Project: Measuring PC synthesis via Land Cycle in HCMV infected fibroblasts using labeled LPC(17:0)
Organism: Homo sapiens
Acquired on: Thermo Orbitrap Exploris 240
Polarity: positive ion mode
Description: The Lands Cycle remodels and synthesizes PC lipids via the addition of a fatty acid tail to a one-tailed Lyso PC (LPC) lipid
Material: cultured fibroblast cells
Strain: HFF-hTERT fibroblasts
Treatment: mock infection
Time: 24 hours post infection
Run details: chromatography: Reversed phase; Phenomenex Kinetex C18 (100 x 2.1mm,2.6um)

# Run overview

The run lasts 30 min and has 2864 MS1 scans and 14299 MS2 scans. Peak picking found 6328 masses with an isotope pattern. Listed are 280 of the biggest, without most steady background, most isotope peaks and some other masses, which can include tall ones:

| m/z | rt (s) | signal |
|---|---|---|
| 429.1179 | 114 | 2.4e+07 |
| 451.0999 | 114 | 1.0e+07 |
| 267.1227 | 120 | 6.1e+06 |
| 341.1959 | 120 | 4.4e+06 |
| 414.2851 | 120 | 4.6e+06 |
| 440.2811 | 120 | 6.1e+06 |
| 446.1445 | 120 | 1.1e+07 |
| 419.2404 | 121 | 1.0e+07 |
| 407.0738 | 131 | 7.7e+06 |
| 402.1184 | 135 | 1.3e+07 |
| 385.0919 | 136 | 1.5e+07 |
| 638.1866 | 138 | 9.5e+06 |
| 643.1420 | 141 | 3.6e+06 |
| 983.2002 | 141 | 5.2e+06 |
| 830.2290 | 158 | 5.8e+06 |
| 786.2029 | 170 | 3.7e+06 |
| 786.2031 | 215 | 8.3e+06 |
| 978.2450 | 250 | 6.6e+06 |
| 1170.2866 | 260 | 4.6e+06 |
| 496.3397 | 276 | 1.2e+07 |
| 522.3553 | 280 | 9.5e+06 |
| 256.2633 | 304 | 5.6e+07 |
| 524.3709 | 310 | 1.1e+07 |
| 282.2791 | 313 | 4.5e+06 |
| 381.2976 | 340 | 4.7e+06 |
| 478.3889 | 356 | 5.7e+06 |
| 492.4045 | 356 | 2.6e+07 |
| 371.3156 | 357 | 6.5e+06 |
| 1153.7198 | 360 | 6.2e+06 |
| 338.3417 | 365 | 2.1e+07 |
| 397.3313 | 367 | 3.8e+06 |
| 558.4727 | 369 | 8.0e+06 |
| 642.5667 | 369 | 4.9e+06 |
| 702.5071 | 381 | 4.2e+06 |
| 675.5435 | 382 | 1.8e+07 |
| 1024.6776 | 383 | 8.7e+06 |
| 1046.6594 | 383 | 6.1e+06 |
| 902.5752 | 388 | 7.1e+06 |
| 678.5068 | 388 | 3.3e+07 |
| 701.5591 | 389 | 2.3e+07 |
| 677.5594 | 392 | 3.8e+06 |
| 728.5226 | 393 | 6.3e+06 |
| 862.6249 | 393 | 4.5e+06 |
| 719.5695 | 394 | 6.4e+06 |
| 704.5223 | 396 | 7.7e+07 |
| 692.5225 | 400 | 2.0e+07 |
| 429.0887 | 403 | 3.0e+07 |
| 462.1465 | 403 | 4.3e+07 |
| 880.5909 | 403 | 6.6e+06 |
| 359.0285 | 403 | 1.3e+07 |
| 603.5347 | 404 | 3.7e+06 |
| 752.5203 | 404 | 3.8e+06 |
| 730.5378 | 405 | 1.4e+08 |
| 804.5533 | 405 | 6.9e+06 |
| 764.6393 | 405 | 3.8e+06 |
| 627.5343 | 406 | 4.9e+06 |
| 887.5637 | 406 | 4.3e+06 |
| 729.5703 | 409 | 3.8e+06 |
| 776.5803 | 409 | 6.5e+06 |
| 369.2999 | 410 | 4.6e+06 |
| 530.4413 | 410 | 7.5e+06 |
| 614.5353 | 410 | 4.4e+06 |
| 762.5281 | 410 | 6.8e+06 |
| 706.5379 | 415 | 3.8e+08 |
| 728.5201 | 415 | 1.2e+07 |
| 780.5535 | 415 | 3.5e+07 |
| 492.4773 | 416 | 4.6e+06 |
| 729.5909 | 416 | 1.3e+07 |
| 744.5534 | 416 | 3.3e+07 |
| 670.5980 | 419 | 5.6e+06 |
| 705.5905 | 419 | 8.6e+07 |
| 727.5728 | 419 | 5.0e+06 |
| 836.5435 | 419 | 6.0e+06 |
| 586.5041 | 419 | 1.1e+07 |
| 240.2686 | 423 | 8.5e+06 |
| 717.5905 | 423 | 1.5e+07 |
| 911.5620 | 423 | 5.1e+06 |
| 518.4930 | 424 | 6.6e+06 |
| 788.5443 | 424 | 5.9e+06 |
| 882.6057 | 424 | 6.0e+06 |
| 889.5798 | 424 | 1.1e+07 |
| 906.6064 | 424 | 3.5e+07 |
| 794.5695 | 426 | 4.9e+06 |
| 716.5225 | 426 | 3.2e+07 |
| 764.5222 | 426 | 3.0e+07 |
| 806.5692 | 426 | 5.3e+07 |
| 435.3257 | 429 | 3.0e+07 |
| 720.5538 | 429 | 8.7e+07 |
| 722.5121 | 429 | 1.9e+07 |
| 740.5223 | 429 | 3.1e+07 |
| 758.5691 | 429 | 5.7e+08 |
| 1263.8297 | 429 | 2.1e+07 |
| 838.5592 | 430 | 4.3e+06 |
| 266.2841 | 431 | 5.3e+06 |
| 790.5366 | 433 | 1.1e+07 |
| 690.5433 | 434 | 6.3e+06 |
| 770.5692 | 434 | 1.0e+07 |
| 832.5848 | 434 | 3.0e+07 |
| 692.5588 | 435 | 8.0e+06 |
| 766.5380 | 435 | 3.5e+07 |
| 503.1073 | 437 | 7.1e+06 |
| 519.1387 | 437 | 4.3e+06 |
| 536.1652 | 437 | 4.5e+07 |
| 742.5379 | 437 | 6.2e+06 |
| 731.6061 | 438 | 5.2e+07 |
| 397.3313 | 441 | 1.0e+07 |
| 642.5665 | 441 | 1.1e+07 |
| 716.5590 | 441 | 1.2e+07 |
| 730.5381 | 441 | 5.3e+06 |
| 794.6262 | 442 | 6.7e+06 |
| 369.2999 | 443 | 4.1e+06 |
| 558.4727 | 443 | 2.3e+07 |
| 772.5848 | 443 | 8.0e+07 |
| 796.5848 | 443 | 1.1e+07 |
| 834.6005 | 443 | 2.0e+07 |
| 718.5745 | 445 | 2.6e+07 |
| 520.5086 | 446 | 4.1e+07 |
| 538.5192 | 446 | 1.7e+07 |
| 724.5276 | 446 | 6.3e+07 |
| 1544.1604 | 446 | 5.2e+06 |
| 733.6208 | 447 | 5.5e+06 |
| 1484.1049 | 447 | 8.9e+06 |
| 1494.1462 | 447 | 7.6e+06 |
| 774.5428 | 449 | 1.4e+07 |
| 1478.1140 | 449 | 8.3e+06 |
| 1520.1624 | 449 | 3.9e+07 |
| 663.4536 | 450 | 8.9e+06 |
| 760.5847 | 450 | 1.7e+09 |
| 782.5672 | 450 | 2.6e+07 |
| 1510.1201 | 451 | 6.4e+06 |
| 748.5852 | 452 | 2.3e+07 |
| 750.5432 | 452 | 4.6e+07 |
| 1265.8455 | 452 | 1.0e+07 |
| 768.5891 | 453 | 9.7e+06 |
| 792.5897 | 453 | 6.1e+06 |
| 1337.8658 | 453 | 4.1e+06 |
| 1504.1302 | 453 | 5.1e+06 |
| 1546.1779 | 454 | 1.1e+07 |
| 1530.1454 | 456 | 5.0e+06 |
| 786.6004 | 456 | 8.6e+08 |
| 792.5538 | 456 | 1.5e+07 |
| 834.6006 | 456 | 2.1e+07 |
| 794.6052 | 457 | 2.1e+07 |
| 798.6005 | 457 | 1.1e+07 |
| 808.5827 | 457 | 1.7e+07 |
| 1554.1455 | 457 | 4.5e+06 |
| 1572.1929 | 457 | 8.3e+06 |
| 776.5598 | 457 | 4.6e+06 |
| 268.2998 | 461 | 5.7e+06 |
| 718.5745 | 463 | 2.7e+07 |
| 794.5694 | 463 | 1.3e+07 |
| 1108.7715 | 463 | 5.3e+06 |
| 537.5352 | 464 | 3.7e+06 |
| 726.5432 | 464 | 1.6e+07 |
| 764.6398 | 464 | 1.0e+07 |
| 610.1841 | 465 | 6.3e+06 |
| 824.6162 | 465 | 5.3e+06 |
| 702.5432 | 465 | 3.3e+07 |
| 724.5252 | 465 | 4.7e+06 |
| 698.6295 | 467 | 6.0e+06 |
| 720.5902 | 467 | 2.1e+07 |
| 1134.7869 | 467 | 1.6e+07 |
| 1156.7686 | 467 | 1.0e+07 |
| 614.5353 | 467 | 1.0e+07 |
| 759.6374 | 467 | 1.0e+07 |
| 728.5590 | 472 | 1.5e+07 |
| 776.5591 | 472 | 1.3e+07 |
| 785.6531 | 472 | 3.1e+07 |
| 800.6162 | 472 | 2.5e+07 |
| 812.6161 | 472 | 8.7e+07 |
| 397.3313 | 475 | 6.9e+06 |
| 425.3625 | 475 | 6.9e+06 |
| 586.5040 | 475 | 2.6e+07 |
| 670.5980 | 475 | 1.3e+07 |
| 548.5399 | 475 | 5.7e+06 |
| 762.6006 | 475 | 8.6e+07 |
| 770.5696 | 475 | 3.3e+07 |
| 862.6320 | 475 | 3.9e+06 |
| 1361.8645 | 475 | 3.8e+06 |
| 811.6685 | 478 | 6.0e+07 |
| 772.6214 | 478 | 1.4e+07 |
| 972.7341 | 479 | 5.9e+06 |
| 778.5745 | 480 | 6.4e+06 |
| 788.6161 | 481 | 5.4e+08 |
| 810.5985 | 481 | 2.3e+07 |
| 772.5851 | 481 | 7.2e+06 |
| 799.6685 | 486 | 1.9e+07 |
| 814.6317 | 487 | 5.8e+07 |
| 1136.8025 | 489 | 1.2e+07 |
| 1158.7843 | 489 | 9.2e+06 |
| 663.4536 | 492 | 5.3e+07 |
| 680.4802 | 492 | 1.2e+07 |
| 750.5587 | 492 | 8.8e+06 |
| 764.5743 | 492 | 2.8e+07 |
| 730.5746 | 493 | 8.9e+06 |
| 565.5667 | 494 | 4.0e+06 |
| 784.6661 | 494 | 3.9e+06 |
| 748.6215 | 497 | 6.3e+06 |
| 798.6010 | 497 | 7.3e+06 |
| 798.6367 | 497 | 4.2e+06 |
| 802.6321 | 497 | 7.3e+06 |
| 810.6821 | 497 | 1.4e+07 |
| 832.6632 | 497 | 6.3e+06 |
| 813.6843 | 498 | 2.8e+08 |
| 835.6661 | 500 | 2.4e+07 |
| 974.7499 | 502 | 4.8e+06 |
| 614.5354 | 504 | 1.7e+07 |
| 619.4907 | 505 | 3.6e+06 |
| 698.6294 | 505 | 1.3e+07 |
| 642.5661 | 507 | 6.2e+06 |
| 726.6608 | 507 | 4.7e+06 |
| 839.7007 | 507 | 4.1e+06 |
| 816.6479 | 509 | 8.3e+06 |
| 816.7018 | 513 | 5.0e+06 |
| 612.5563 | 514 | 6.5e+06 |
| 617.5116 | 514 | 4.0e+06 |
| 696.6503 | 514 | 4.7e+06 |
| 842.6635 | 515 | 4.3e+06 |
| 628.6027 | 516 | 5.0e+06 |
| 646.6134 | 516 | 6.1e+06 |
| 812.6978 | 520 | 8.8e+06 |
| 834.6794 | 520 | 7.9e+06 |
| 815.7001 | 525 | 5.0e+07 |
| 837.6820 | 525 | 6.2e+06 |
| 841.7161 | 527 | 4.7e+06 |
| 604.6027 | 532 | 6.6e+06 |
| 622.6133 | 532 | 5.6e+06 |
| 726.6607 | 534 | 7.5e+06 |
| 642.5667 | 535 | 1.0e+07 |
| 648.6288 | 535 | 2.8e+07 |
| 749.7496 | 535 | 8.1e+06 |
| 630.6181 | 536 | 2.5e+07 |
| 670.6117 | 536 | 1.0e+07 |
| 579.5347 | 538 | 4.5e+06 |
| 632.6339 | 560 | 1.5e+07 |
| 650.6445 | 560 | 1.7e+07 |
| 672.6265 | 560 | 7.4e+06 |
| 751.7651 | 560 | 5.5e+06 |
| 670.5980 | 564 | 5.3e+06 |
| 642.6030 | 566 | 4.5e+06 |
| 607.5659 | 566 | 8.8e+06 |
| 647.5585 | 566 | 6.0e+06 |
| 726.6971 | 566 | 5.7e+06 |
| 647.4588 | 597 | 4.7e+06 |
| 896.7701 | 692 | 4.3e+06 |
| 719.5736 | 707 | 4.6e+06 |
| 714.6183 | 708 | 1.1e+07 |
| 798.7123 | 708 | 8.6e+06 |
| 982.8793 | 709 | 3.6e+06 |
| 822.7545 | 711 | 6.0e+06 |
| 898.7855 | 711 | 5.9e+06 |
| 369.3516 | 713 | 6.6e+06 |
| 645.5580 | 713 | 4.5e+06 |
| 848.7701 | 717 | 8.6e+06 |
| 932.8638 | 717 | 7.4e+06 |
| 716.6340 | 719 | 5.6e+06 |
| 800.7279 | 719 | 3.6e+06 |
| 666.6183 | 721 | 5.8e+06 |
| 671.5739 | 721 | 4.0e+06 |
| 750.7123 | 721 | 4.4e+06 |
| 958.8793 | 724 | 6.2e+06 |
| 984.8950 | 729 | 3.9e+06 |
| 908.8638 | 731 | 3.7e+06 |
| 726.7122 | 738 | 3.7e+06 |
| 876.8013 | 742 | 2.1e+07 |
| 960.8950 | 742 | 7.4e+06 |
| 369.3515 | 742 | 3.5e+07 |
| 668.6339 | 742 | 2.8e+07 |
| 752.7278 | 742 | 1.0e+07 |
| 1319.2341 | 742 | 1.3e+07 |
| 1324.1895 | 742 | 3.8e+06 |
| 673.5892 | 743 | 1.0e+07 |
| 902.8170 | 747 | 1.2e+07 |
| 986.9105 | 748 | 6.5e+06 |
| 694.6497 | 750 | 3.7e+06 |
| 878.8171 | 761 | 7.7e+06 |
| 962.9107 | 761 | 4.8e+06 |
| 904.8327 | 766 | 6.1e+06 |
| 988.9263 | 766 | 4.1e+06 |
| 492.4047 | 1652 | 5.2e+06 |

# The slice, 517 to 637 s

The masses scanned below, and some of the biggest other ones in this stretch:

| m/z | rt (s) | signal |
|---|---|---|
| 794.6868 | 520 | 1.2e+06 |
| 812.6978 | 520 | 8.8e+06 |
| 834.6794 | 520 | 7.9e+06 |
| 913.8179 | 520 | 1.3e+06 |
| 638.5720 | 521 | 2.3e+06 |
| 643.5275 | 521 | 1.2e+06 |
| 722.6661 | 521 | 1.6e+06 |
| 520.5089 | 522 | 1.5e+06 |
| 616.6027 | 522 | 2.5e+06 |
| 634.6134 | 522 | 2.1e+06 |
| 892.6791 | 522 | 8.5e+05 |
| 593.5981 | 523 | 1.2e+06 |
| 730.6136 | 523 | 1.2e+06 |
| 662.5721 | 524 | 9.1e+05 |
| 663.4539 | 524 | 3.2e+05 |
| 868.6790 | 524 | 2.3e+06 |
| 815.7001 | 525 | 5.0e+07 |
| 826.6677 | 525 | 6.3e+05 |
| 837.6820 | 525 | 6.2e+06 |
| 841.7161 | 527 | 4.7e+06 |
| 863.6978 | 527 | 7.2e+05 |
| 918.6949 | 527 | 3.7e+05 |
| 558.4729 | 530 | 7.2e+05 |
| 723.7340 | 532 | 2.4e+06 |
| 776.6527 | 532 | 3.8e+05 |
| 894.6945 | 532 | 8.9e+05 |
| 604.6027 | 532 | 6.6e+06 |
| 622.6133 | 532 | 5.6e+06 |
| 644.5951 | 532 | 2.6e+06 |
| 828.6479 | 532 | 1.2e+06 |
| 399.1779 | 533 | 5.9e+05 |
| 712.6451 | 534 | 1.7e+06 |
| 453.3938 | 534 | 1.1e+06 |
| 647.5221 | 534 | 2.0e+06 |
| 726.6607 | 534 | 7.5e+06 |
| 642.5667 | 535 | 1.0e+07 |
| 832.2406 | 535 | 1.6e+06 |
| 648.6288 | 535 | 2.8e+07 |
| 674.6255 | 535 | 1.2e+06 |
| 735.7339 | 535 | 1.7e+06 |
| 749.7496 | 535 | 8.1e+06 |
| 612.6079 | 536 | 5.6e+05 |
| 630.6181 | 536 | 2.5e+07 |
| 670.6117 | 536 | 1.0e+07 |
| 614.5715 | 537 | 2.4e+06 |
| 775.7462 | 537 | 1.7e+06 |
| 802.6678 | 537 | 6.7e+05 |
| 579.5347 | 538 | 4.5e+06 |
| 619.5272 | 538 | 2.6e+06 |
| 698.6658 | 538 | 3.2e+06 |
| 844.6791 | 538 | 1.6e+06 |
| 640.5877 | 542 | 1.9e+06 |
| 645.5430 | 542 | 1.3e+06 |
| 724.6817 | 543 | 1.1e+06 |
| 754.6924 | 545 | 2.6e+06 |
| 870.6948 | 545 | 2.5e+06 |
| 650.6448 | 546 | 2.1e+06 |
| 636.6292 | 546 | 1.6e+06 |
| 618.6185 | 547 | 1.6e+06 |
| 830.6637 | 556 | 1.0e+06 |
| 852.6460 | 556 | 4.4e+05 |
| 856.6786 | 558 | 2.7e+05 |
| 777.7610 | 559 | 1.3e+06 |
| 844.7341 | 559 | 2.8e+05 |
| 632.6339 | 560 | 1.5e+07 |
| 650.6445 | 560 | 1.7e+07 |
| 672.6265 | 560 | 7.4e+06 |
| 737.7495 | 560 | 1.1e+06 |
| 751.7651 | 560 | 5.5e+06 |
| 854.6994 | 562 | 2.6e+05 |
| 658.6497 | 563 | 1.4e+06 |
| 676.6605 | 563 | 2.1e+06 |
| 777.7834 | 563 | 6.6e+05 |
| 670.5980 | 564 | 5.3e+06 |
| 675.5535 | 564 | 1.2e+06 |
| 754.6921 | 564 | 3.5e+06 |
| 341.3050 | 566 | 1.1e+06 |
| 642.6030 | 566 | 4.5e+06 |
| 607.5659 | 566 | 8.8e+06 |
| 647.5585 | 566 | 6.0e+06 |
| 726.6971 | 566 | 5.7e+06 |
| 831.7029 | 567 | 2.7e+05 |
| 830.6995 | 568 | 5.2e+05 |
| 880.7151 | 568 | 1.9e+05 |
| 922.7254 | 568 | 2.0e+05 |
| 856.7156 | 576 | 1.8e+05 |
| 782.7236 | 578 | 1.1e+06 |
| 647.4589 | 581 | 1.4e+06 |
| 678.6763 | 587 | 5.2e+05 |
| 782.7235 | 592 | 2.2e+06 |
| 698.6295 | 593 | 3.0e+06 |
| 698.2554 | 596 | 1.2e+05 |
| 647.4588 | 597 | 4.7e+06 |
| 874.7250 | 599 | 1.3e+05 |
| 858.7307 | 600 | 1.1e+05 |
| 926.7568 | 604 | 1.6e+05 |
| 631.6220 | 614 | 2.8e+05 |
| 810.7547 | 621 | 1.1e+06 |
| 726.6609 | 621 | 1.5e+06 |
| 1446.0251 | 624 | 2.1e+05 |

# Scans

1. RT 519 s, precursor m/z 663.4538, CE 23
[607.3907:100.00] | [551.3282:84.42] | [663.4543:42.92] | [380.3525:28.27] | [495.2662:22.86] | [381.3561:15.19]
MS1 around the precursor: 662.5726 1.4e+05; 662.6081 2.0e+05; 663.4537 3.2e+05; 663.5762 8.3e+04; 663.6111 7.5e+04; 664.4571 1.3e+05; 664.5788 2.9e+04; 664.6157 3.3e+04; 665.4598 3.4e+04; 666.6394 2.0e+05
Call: Likely Tris(2,4-di-tert-butylphenyl)phosphate, CC(C)(C)c1ccc(OP(=O)(Oc2ccc(C(C)(C)C)cc2C(C)(C)C)Oc2ccc(C(C)(C)C)cc2C(C)(C)C)c(C(C)(C)C)c1 (C42H63O4P, [M+H]+). Class: Organic phosphoric acids and derivatives.
Assigned peaks: 663.4543: C42H64O4P+ (precursor) | 607.3907: C38H56O4P+ (loss of C4H8) | 551.3282: C34H48O4P+ | 495.2662: C30H40O4P+
Candidates for C42H63O4P [M+H]+, with the chance of each: Tris(2,4-di-tert-butylphenyl)phosphate, CC(C)(C)c1ccc(OP(=O)(Oc2ccc(C(C)(C)C)cc2C(C)(C)C)Oc2ccc(C(C)(C)C)cc2C(C)(C)C)c(C(C)(C)C)c1: 78% | none of these: 22%

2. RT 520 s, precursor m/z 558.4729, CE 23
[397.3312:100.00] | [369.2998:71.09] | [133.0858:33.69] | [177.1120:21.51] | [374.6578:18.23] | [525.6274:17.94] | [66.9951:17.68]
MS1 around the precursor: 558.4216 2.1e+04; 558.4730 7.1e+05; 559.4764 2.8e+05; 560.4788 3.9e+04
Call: Best ion formula, uncertain: C32H64NO6+.
Assigned peaks: 397.3312: C24H45O4+ | 369.2998: C22H41O4+

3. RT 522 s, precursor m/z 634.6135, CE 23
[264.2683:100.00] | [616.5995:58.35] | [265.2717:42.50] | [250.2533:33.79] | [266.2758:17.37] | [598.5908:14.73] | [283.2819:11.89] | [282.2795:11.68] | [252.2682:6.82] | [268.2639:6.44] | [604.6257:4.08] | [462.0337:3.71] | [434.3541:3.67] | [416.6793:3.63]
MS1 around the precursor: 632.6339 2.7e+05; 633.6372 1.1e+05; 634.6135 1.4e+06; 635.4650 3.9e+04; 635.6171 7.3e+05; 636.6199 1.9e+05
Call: Fragments are those of a ceramide. Mass fits Cer 41:2;O2, C41H79NO3, as [M+H]+.
Assigned peaks: 598.5908: C41H76NO+ (loss of 2 H2O) | 282.2795: C18H36NO+ | 268.2639: C17H34NO+ | 264.2683: C18H34N+ | 252.2682: C17H34N+ | 250.2533: C17H32N+

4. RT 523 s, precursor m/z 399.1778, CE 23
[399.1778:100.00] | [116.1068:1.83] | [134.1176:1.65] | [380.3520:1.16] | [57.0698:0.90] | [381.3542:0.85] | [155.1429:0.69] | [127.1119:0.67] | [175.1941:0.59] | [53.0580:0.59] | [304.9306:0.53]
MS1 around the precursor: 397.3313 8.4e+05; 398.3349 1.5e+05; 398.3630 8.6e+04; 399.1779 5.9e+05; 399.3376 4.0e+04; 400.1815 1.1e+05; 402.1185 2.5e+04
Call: Best ion formula, uncertain: C21H28NaO6+. This ion alone may not settle the call.

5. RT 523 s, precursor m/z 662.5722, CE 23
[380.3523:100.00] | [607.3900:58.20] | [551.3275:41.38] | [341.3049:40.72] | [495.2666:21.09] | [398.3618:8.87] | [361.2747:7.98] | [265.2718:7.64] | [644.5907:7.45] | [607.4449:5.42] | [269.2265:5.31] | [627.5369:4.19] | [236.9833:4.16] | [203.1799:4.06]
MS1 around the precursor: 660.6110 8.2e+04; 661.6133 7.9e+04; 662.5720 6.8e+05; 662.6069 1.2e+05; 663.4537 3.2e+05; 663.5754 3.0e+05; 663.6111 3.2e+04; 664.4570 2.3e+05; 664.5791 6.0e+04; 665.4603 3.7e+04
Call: The ion is C41H76NO5+. Class: Glycerolipids.
Assigned peaks: 398.3618: C24H48NO3+ | 380.3523: C24H46NO2+ | 341.3049: C21H41O3+ | 269.2265: C20H29+ | 203.1799: C15H23+

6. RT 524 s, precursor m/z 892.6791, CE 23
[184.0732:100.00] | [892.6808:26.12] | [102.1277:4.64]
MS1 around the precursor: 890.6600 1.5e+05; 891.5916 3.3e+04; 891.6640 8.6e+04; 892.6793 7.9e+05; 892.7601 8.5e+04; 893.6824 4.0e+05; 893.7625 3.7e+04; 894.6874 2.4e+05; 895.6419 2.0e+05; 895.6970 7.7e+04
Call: [M+H]+ of PC 44:5, C52H94NO8P (rule-based lipid annotation). Sum composition; the individual chains are not resolved.
Assigned peaks: 892.6808: C52H95NO8P+ (precursor) | 184.0732: C5H15NO4P+ | 102.1277: C6H16N+

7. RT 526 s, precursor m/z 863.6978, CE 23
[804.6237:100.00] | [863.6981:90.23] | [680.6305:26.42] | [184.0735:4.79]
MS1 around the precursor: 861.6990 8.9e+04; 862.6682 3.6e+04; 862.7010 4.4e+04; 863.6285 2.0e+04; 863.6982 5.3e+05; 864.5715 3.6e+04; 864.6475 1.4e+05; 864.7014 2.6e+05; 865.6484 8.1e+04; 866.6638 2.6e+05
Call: Likely formula C49H97N2O6P ([M+Na]+, ion C49H97N2NaO6P+). Class: Sphingolipids.
Assigned peaks: 863.6981: C49H97N2NaO6P+ (precursor) | 804.6237: C46H88NNaO6P+ (loss of C3H9N) | 680.6305: C44H83NNaO2+

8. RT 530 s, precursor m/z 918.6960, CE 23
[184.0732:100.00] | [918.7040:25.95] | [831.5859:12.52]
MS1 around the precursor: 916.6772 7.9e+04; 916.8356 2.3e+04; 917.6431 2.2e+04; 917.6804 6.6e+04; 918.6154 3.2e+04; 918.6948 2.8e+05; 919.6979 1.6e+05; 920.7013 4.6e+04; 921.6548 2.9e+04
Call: [M+H]+ of PC 46:6, C54H96NO8P (rule-based lipid annotation).
Assigned peaks: 918.7040: C54H97NO8P+ (precursor) | 184.0732: C5H15NO4P+

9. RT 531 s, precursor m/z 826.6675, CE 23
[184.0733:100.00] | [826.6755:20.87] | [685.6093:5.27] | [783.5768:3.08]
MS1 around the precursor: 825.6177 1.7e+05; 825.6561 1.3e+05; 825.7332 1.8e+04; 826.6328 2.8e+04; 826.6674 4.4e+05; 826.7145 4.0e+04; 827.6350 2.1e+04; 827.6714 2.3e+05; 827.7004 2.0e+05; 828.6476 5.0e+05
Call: ether phosphatidylcholine; PC O-40:3; C48H92NO7P; [M+H]+.
Assigned peaks: 826.6755: C48H93NO7P+ (precursor) | 184.0733: C5H15NO4P+

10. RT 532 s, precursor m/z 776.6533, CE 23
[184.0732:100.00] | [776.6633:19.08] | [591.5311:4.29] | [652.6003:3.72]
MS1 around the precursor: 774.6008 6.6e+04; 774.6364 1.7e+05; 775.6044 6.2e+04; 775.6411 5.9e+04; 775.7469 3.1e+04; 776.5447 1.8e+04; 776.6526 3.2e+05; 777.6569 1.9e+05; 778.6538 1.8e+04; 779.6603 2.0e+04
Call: Level 3: PC O-36:0 | C44H90NO7P | [M+H]+. Only the total of carbons and double bonds is known.
Assigned peaks: 184.0732: C5H15NO4P+

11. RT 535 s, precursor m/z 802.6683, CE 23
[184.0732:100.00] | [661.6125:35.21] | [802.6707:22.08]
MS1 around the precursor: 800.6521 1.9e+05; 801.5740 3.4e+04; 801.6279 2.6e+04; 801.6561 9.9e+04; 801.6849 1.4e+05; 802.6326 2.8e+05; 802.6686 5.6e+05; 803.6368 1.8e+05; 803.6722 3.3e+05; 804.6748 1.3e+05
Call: ether phosphatidylcholine; PC O-38:1; C46H92NO7P; [M+H]+.
Assigned peaks: 802.6707: C46H93NO7P+ (precursor) | 661.6125: C43H81O4+ | 184.0732: C5H15NO4P+

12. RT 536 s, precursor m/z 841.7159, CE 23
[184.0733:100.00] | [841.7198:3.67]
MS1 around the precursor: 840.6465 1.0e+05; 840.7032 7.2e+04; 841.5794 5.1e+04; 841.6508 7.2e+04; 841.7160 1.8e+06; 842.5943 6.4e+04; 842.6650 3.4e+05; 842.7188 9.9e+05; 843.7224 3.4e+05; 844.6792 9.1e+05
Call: Appears at about the same time as scan 7, and together they fit one molecule, C49H97N2O6P, as [M+Na]+ there and [M+H]+ here. Lipid SM 44:2;O2 (C49H97N2O6P, [M+H]+); chains and positions are not fixed.
Assigned peaks: 841.7198: C49H98N2O6P+ (precursor) | 184.0733: C5H15NO4P+

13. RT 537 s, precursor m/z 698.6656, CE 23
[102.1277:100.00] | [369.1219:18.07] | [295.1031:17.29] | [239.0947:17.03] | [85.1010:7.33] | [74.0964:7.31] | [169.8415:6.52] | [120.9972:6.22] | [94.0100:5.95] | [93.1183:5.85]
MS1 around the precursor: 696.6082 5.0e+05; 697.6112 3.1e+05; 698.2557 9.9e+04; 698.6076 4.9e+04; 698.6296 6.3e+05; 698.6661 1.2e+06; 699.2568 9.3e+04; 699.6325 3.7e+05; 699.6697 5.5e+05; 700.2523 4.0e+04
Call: The ion is C43H88NO5+.
Assigned peaks: 85.1010: C6H13+

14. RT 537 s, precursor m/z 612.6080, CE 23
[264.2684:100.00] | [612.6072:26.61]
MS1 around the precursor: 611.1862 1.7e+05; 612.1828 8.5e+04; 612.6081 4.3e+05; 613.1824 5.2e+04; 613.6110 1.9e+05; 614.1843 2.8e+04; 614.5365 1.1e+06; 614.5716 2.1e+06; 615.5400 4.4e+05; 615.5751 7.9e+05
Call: The ion is C42H78NO+.
Assigned peaks: 612.6072: C42H78NO+ (precursor) | 264.2684: C18H34N+

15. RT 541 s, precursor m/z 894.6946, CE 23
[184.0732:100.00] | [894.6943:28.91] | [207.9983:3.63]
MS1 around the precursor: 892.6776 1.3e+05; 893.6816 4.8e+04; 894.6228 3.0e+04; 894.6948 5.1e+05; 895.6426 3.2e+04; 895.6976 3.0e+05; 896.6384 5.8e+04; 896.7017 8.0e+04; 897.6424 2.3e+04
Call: Likely the lipid PC 44:4 (C52H96NO8P, [M+H]+).
Assigned peaks: 894.6943: C52H97NO8P+ (precursor) | 184.0732: C5H15NO4P+

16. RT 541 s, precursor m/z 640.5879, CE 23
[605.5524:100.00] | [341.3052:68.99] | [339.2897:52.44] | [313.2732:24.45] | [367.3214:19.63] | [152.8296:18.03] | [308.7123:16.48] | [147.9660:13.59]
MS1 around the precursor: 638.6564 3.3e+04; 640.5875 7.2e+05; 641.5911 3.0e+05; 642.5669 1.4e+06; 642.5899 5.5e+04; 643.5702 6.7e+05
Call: diacylglycerol; DG 36:1; C39H74O5; [M+NH4]+.
Assigned peaks: 367.3214: C23H43O3+ | 341.3052: C21H41O3+ | 339.2897: C21H39O3+ | 313.2732: C19H37O3+

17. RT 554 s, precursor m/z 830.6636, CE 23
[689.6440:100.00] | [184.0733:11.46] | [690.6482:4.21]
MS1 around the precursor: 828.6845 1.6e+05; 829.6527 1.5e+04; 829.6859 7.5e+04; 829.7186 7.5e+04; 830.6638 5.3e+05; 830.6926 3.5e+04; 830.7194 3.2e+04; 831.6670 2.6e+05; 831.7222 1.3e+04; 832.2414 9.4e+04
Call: The ion is C47H93NO8P+. Class: Glycerophospholipids.
Assigned peaks: 689.6440: C45H85O4+ | 184.0733: C5H15NO4P+

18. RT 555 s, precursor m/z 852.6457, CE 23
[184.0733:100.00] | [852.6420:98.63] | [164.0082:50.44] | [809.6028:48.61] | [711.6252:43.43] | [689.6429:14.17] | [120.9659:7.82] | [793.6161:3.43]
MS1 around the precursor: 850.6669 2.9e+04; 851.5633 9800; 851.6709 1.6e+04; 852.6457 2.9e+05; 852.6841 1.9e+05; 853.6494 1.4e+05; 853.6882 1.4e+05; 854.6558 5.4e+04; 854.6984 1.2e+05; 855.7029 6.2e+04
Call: The ion is C47H92NNaO8P+. Class: Glycerophospholipids.
Assigned peaks: 852.6420: C47H92NNaO8P+ (precursor) | 809.6028: C45H87NaO8P+ (loss of C2H5N) | 711.6252: C45H84NaO4+ | 164.0082: C2H8NNaO4P+

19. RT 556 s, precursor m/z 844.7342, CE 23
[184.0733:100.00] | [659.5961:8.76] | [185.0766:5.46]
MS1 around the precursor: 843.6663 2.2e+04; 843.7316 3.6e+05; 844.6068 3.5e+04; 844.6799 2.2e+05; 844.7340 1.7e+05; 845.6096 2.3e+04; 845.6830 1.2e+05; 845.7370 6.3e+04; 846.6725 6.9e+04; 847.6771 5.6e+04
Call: Lipid SM 44:1;O2 (C49H99N2O6P, [M+H]+); chains and positions are not fixed. The selected precursor is its M+1 isotope peak. The spectrum may be mixed.

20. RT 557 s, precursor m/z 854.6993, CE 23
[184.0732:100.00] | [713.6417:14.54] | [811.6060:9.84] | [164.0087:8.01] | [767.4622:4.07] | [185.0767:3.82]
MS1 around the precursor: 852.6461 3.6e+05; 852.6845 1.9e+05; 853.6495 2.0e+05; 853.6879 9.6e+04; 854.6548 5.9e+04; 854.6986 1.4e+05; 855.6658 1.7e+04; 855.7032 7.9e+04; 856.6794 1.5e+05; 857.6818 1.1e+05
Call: ether phosphatidylcholine; PC O-42:3; C50H96NO7P; [M+H]+.
Assigned peaks: 184.0732: C5H15NO4P+

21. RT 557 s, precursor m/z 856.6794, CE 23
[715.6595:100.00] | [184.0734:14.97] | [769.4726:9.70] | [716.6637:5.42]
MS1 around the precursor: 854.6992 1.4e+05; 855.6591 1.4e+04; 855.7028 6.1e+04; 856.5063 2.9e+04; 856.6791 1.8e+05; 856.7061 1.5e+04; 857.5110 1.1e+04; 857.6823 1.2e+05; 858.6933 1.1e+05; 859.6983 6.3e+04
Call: The ion is C49H95NO8P+. Class: Glycerophospholipids. A better scan would help confirm this.
Assigned peaks: 715.6595: C47H87O4+ | 184.0734: C5H15NO4P+

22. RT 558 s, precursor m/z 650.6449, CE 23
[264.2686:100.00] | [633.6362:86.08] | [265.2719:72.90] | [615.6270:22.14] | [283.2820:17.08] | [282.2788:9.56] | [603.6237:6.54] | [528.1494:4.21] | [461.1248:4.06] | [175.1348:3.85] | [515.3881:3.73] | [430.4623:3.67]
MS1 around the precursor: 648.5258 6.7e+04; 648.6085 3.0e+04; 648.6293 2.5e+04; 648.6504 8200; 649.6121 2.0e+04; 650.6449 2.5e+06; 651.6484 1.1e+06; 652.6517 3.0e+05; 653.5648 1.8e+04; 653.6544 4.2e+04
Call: ceramide; Cer 18:1;O2/24:0; C42H83NO3; [M+H]+.
Assigned peaks: 282.2788: C18H36NO+ | 264.2686: C18H34N+

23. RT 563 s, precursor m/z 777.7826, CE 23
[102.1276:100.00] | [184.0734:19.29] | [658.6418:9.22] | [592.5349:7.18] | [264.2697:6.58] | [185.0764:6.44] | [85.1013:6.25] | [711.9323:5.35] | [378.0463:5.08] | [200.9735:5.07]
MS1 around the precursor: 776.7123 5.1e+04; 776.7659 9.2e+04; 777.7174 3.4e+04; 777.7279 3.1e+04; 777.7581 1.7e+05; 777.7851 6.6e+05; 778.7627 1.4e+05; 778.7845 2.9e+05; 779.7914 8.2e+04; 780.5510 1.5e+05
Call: No formula scored well. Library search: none.

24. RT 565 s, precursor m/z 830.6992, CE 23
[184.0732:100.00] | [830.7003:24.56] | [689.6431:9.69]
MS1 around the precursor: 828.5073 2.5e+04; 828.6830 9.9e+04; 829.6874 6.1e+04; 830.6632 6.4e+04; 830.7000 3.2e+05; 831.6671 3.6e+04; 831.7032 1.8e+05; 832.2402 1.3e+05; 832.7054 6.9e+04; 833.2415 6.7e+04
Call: Likely the lipid PC O-40:1 (C48H96NO7P, [M+H]+).
Assigned peaks: 830.7003: C48H97NO7P+ (precursor) | 689.6431: C45H85O4+ | 184.0732: C5H15NO4P+

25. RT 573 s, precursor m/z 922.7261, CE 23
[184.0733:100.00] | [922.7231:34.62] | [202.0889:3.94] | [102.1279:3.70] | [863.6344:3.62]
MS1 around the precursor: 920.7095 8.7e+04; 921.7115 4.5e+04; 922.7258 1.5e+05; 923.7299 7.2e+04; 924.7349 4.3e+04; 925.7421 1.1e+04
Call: Lipid: PC 46:4 (C54H100NO8P, [M+H]+).
Assigned peaks: 922.7231: C54H101NO8P+ (precursor) | 184.0733: C5H15NO4P+

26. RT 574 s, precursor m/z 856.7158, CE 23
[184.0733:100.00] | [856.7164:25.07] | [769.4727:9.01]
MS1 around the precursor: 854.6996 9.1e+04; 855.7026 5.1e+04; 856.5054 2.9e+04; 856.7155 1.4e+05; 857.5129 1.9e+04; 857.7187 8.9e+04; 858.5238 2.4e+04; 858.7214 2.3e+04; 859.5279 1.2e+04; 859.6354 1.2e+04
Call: ether phosphatidylcholine; PC O-42:2; C50H98NO7P; [M+H]+.
Assigned peaks: 856.7164: C50H99NO7P+ (precursor) | 184.0733: C5H15NO4P+

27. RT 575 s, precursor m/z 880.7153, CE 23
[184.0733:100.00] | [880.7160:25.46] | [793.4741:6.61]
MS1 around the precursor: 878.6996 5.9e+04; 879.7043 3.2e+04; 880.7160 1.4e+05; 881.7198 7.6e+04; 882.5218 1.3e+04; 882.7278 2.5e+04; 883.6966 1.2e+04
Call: ether phosphatidylcholine; PC O-44:4; C52H98NO7P; [M+H]+.
Assigned peaks: 880.7160: C52H99NO7P+ (precursor) | 184.0733: C5H15NO4P+

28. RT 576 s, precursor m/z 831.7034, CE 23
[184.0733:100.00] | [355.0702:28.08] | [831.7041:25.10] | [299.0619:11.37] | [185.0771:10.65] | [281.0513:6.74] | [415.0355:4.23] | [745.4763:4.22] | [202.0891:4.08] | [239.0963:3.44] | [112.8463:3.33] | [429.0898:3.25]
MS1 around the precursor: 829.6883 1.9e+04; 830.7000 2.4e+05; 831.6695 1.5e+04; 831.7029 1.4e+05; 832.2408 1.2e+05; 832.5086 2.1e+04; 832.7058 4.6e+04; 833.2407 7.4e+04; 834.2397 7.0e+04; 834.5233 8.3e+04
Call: Likely the lipid PC O-40:1 (C48H96NO7P, [M+H]+). The selected precursor is its M+1 isotope peak.

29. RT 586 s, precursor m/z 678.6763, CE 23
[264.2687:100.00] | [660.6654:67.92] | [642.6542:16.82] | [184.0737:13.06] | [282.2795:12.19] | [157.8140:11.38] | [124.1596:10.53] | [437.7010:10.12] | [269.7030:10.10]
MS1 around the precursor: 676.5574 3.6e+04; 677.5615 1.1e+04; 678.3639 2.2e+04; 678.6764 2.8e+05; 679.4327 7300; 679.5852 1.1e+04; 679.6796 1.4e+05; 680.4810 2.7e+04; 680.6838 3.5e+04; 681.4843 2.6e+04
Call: ceramide; Cer 18:1;O2/26:0; C44H87NO3; [M+H]+.
Assigned peaks: 660.6654: C44H86NO2+ (loss of H2O) | 642.6542: C44H84NO+ (loss of 2 H2O) | 282.2795: C18H36NO+ | 264.2687: C18H34N+

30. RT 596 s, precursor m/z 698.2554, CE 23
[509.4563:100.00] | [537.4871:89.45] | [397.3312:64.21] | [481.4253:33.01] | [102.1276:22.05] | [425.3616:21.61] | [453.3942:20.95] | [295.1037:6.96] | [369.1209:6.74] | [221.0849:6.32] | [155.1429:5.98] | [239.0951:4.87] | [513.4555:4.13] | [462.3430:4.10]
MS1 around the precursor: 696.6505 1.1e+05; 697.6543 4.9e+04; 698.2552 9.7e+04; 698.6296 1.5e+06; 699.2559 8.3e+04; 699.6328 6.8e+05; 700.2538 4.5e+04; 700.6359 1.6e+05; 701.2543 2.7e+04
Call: No formula scored well. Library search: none. The spectrum may be mixed.

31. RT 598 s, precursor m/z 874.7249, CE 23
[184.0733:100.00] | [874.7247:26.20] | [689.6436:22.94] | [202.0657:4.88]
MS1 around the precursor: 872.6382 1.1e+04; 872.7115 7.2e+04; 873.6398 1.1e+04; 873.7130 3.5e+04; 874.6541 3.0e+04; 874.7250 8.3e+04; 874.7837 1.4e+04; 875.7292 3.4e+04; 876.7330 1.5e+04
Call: Fragments are those of a phosphatidylcholine. Mass fits PC 42:0, C50H100NO8P, as [M+H]+. Only the total of carbons and double bonds is known.
Assigned peaks: 874.7247: C50H101NO8P+ (precursor) | 689.6436: C45H85O4+ | 184.0733: C5H15NO4P+

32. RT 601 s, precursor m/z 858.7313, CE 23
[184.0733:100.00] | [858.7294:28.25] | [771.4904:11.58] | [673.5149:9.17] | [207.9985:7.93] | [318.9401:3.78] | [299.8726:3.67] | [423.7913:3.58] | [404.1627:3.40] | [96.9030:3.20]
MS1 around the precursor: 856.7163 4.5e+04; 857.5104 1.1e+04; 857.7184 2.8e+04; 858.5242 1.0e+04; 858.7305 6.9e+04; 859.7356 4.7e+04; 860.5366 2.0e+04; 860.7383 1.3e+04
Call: Lipid: PC O-42:1 (C50H100NO7P, [M+H]+). Only the total of carbons and double bonds is known.
Assigned peaks: 858.7294: C50H101NO7P+ (precursor) | 673.5149: C38H74O7P+ | 184.0733: C5H15NO4P+

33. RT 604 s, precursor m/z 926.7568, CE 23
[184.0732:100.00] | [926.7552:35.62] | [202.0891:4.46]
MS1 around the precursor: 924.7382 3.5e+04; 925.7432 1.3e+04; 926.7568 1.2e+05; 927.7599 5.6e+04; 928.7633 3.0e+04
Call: phosphatidylcholine; PC 46:2; C54H104NO8P; [M+H]+. Only the total of carbons and double bonds is known.
Assigned peaks: 926.7552: C54H105NO8P+ (precursor) | 184.0732: C5H15NO4P+

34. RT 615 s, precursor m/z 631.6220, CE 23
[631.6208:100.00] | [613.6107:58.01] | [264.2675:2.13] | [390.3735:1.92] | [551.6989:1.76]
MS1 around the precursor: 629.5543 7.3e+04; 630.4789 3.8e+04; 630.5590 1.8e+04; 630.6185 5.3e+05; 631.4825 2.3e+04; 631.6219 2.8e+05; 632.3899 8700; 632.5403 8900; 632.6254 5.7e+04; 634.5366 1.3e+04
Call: The ion is C42H80NO2+. The selected precursor is its M+1 isotope peak.

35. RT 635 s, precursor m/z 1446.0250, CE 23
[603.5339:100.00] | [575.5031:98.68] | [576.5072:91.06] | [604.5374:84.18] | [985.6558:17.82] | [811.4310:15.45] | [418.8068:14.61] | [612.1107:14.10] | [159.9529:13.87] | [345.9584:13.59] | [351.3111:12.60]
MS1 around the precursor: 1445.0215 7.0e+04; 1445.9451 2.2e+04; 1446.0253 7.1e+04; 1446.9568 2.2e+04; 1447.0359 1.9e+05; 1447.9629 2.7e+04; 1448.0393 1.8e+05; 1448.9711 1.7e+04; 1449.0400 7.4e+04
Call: The ion is C79H148NO17P2+. The selected precursor is its M+1 isotope peak.

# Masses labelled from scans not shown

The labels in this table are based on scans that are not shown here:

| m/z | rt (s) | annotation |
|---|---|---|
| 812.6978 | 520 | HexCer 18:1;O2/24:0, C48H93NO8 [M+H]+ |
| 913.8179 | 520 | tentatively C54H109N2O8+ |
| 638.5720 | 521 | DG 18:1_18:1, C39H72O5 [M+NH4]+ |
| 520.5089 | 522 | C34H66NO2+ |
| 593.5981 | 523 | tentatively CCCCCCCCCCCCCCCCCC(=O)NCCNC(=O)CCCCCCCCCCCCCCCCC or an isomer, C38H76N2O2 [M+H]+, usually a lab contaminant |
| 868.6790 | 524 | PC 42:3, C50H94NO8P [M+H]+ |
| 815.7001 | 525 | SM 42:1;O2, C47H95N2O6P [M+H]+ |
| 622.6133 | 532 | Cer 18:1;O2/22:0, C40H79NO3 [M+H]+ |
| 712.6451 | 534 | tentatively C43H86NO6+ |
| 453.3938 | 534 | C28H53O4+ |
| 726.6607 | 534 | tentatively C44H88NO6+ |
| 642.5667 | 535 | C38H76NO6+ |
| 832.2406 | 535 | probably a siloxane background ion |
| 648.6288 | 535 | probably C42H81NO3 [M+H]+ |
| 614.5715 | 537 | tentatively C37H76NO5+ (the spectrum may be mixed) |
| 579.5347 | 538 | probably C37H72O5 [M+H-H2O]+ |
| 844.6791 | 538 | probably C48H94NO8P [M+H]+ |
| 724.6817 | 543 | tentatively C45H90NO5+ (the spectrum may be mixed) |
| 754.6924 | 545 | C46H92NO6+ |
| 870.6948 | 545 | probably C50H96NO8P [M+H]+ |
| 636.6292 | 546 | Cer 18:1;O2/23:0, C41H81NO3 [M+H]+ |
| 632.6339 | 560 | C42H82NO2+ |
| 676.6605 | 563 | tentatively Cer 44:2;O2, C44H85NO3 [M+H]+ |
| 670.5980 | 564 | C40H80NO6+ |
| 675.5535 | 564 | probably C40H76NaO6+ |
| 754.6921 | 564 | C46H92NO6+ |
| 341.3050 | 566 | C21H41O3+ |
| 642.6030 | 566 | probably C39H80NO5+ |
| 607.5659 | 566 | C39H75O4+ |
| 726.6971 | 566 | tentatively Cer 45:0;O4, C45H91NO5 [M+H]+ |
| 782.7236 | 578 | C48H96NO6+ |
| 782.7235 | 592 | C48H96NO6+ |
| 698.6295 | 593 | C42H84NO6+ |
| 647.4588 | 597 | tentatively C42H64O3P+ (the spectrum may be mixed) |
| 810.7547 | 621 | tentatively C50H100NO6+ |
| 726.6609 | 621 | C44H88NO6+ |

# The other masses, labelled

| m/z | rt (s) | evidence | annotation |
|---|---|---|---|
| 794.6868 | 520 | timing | probably [M+H-H2O]+ of the molecule that gives 812.6978 (HexCer 18:1;O2/24:0) |
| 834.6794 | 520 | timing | probably [M+Na]+ of the molecule that gives 812.6978 (HexCer 18:1;O2/24:0) |
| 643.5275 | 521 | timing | probably [M+Na]+ of the molecule that gives 638.5720 (DG 18:1_18:1) |
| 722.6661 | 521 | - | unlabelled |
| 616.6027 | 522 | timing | probably [M+H-H2O]+ of the molecule that gives 634.6134 (Cer 41:2;O2) |
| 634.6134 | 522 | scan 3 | Cer 41:2;O2, C41H79NO3 [M+H]+ |
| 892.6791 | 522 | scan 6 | PC 44:5, C52H94NO8P [M+H]+ |
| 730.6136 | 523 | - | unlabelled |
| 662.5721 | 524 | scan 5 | C41H76NO5+ |
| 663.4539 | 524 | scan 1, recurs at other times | likely Tris(2,4-di-tert-butylphenyl)phosphate, C42H63O4P [M+H]+, usually a lab contaminant (perhaps background, or a peak's tail) |
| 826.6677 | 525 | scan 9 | PC O-40:3, C48H92NO7P [M+H]+ |
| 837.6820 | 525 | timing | probably [M+Na]+ of the molecule that gives 815.7001 (SM 42:1;O2) |
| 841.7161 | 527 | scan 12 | SM 44:2;O2, C49H97N2O6P [M+H]+ |
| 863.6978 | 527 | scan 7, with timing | probably [M+Na]+ of the molecule that gives 841.7161 (SM 44:2;O2) |
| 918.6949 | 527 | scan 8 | PC 46:6, C54H96NO8P [M+H]+ |
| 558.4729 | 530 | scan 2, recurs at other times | tentatively C32H64NO6+ (perhaps background, or a peak's tail) |
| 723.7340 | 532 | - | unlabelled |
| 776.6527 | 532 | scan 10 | PC O-36:0, C44H90NO7P [M+H]+ |
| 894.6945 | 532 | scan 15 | likely PC 44:4, C52H96NO8P [M+H]+ |
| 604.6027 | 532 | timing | probably [M+H-H2O]+ of the molecule that gives 622.6133 (Cer 18:1;O2/22:0) |
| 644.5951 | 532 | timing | probably [M+Na]+ of the molecule that gives 622.6133 (Cer 18:1;O2/22:0) |
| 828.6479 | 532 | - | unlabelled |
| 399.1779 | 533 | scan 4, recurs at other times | tentatively C21H28NaO6+ (perhaps background, or a peak's tail) |
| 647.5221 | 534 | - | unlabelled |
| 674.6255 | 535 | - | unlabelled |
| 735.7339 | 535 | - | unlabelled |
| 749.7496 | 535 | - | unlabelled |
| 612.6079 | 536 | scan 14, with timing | probably [M+H-2H2O]+ of the molecule that gives 648.6288 (C42H81NO3) |
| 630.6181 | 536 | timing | probably [M+H-H2O]+ of the molecule that gives 648.6288 (C42H81NO3) |
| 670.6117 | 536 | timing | probably [M+Na]+ of the molecule that gives 648.6288 (C42H81NO3) |
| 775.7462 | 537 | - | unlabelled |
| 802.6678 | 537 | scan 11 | PC O-38:1, C46H92NO7P [M+H]+ |
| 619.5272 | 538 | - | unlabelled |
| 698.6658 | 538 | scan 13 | C43H88NO5+ |
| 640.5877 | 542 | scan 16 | DG 36:1, C39H74O5 [M+NH4]+ |
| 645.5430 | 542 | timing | probably [M+Na]+ of the molecule that gives 640.5877 (DG 36:1) |
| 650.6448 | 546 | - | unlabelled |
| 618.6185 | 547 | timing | probably [M+H-H2O]+ of the molecule that gives 636.6292 (Cer 18:1;O2/23:0) |
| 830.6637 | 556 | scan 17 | C47H93NO8P+ |
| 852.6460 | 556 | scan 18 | C47H92NNaO8P+ |
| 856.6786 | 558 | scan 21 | probably C49H95NO8P+ |
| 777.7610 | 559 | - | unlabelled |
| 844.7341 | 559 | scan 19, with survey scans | probably an isotope peak of 843.7316 |
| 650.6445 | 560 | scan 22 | Cer 18:1;O2/24:0, C42H83NO3 [M+H]+ |
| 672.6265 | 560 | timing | probably [M+Na]+ of the molecule that gives 650.6445 (Cer 18:1;O2/24:0) |
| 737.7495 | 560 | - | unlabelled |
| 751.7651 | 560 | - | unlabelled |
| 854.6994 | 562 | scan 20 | PC O-42:3, C50H96NO7P [M+H]+ |
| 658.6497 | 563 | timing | probably [M+H-H2O]+ of the molecule that gives 676.6605 (tentatively Cer 44:2;O2) |
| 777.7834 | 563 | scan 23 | unlabelled |
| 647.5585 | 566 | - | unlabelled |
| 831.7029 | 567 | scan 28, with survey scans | probably an isotope peak of 830.6995 |
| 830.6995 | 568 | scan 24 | likely PC O-40:1, C48H96NO7P [M+H]+ |
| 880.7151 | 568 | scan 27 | PC O-44:4, C52H98NO7P [M+H]+ |
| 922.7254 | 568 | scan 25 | PC 46:4, C54H100NO8P [M+H]+ |
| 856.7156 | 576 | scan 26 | PC O-42:2, C50H98NO7P [M+H]+ |
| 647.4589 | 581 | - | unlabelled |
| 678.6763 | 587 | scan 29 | Cer 18:1;O2/26:0, C44H87NO3 [M+H]+ |
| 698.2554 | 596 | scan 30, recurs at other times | unlabelled (perhaps background, or a peak's tail) |
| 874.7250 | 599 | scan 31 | PC 42:0, C50H100NO8P [M+H]+ |
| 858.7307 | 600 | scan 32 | PC O-42:1, C50H100NO7P [M+H]+ |
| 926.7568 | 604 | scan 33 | PC 46:2, C54H104NO8P [M+H]+ |
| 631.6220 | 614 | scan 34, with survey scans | probably an isotope peak of 630.6185 |
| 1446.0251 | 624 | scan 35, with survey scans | probably an isotope peak of 1445.0214 |

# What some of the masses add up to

- At 520 s, 3 masses probably come from one molecule, HexCer 18:1;O2/24:0 (C48H93NO8): 812.6978 [M+H]+, 834.6794 [M+Na]+ and 794.6868 [M+H-H2O]+.
- At 521 s, 2 masses probably come from one molecule, DG 18:1_18:1 (C39H72O5): 638.5720 [M+NH4]+ and 643.5275 [M+Na]+.
- At 522 s, 2 masses probably come from one molecule, Cer 41:2;O2 (C41H79NO3): 634.6134 [M+H]+ and 616.6027 [M+H-H2O]+.
- At 525 s, 2 masses probably come from one molecule, SM 42:1;O2 (C47H95N2O6P): 815.7001 [M+H]+ and 837.6820 [M+Na]+.
- At 527 s, 2 masses probably come from one molecule, SM 44:2;O2 (C49H97N2O6P): 841.7161 [M+H]+ and 863.6978 [M+Na]+.
- At 532 s, 3 masses probably come from one molecule, Cer 18:1;O2/22:0 (C40H79NO3): 622.6133 [M+H]+, 644.5951 [M+Na]+ and 604.6027 [M+H-H2O]+.
- At 535 s, 4 masses probably come from one molecule, C42H81NO3: 648.6288 [M+H]+, 670.6117 [M+Na]+, 630.6181 [M+H-H2O]+ and 612.6079 [M+H-2H2O]+.
- At 542 s, 2 masses probably come from one molecule, DG 36:1 (C39H74O5): 640.5877 [M+NH4]+ and 645.5430 [M+Na]+.
- At 546 s, 2 masses probably come from one molecule, Cer 18:1;O2/23:0 (C41H81NO3): 636.6292 [M+H]+ and 618.6185 [M+H-H2O]+.
- At 560 s, 2 masses probably come from one molecule, Cer 18:1;O2/24:0 (C42H83NO3): 650.6445 [M+H]+ and 672.6265 [M+Na]+.
- At 563 s, 2 masses probably come from one molecule, tentatively Cer 44:2;O2 (C44H85NO3): 676.6605 [M+H]+ and 658.6497 [M+H-H2O]+.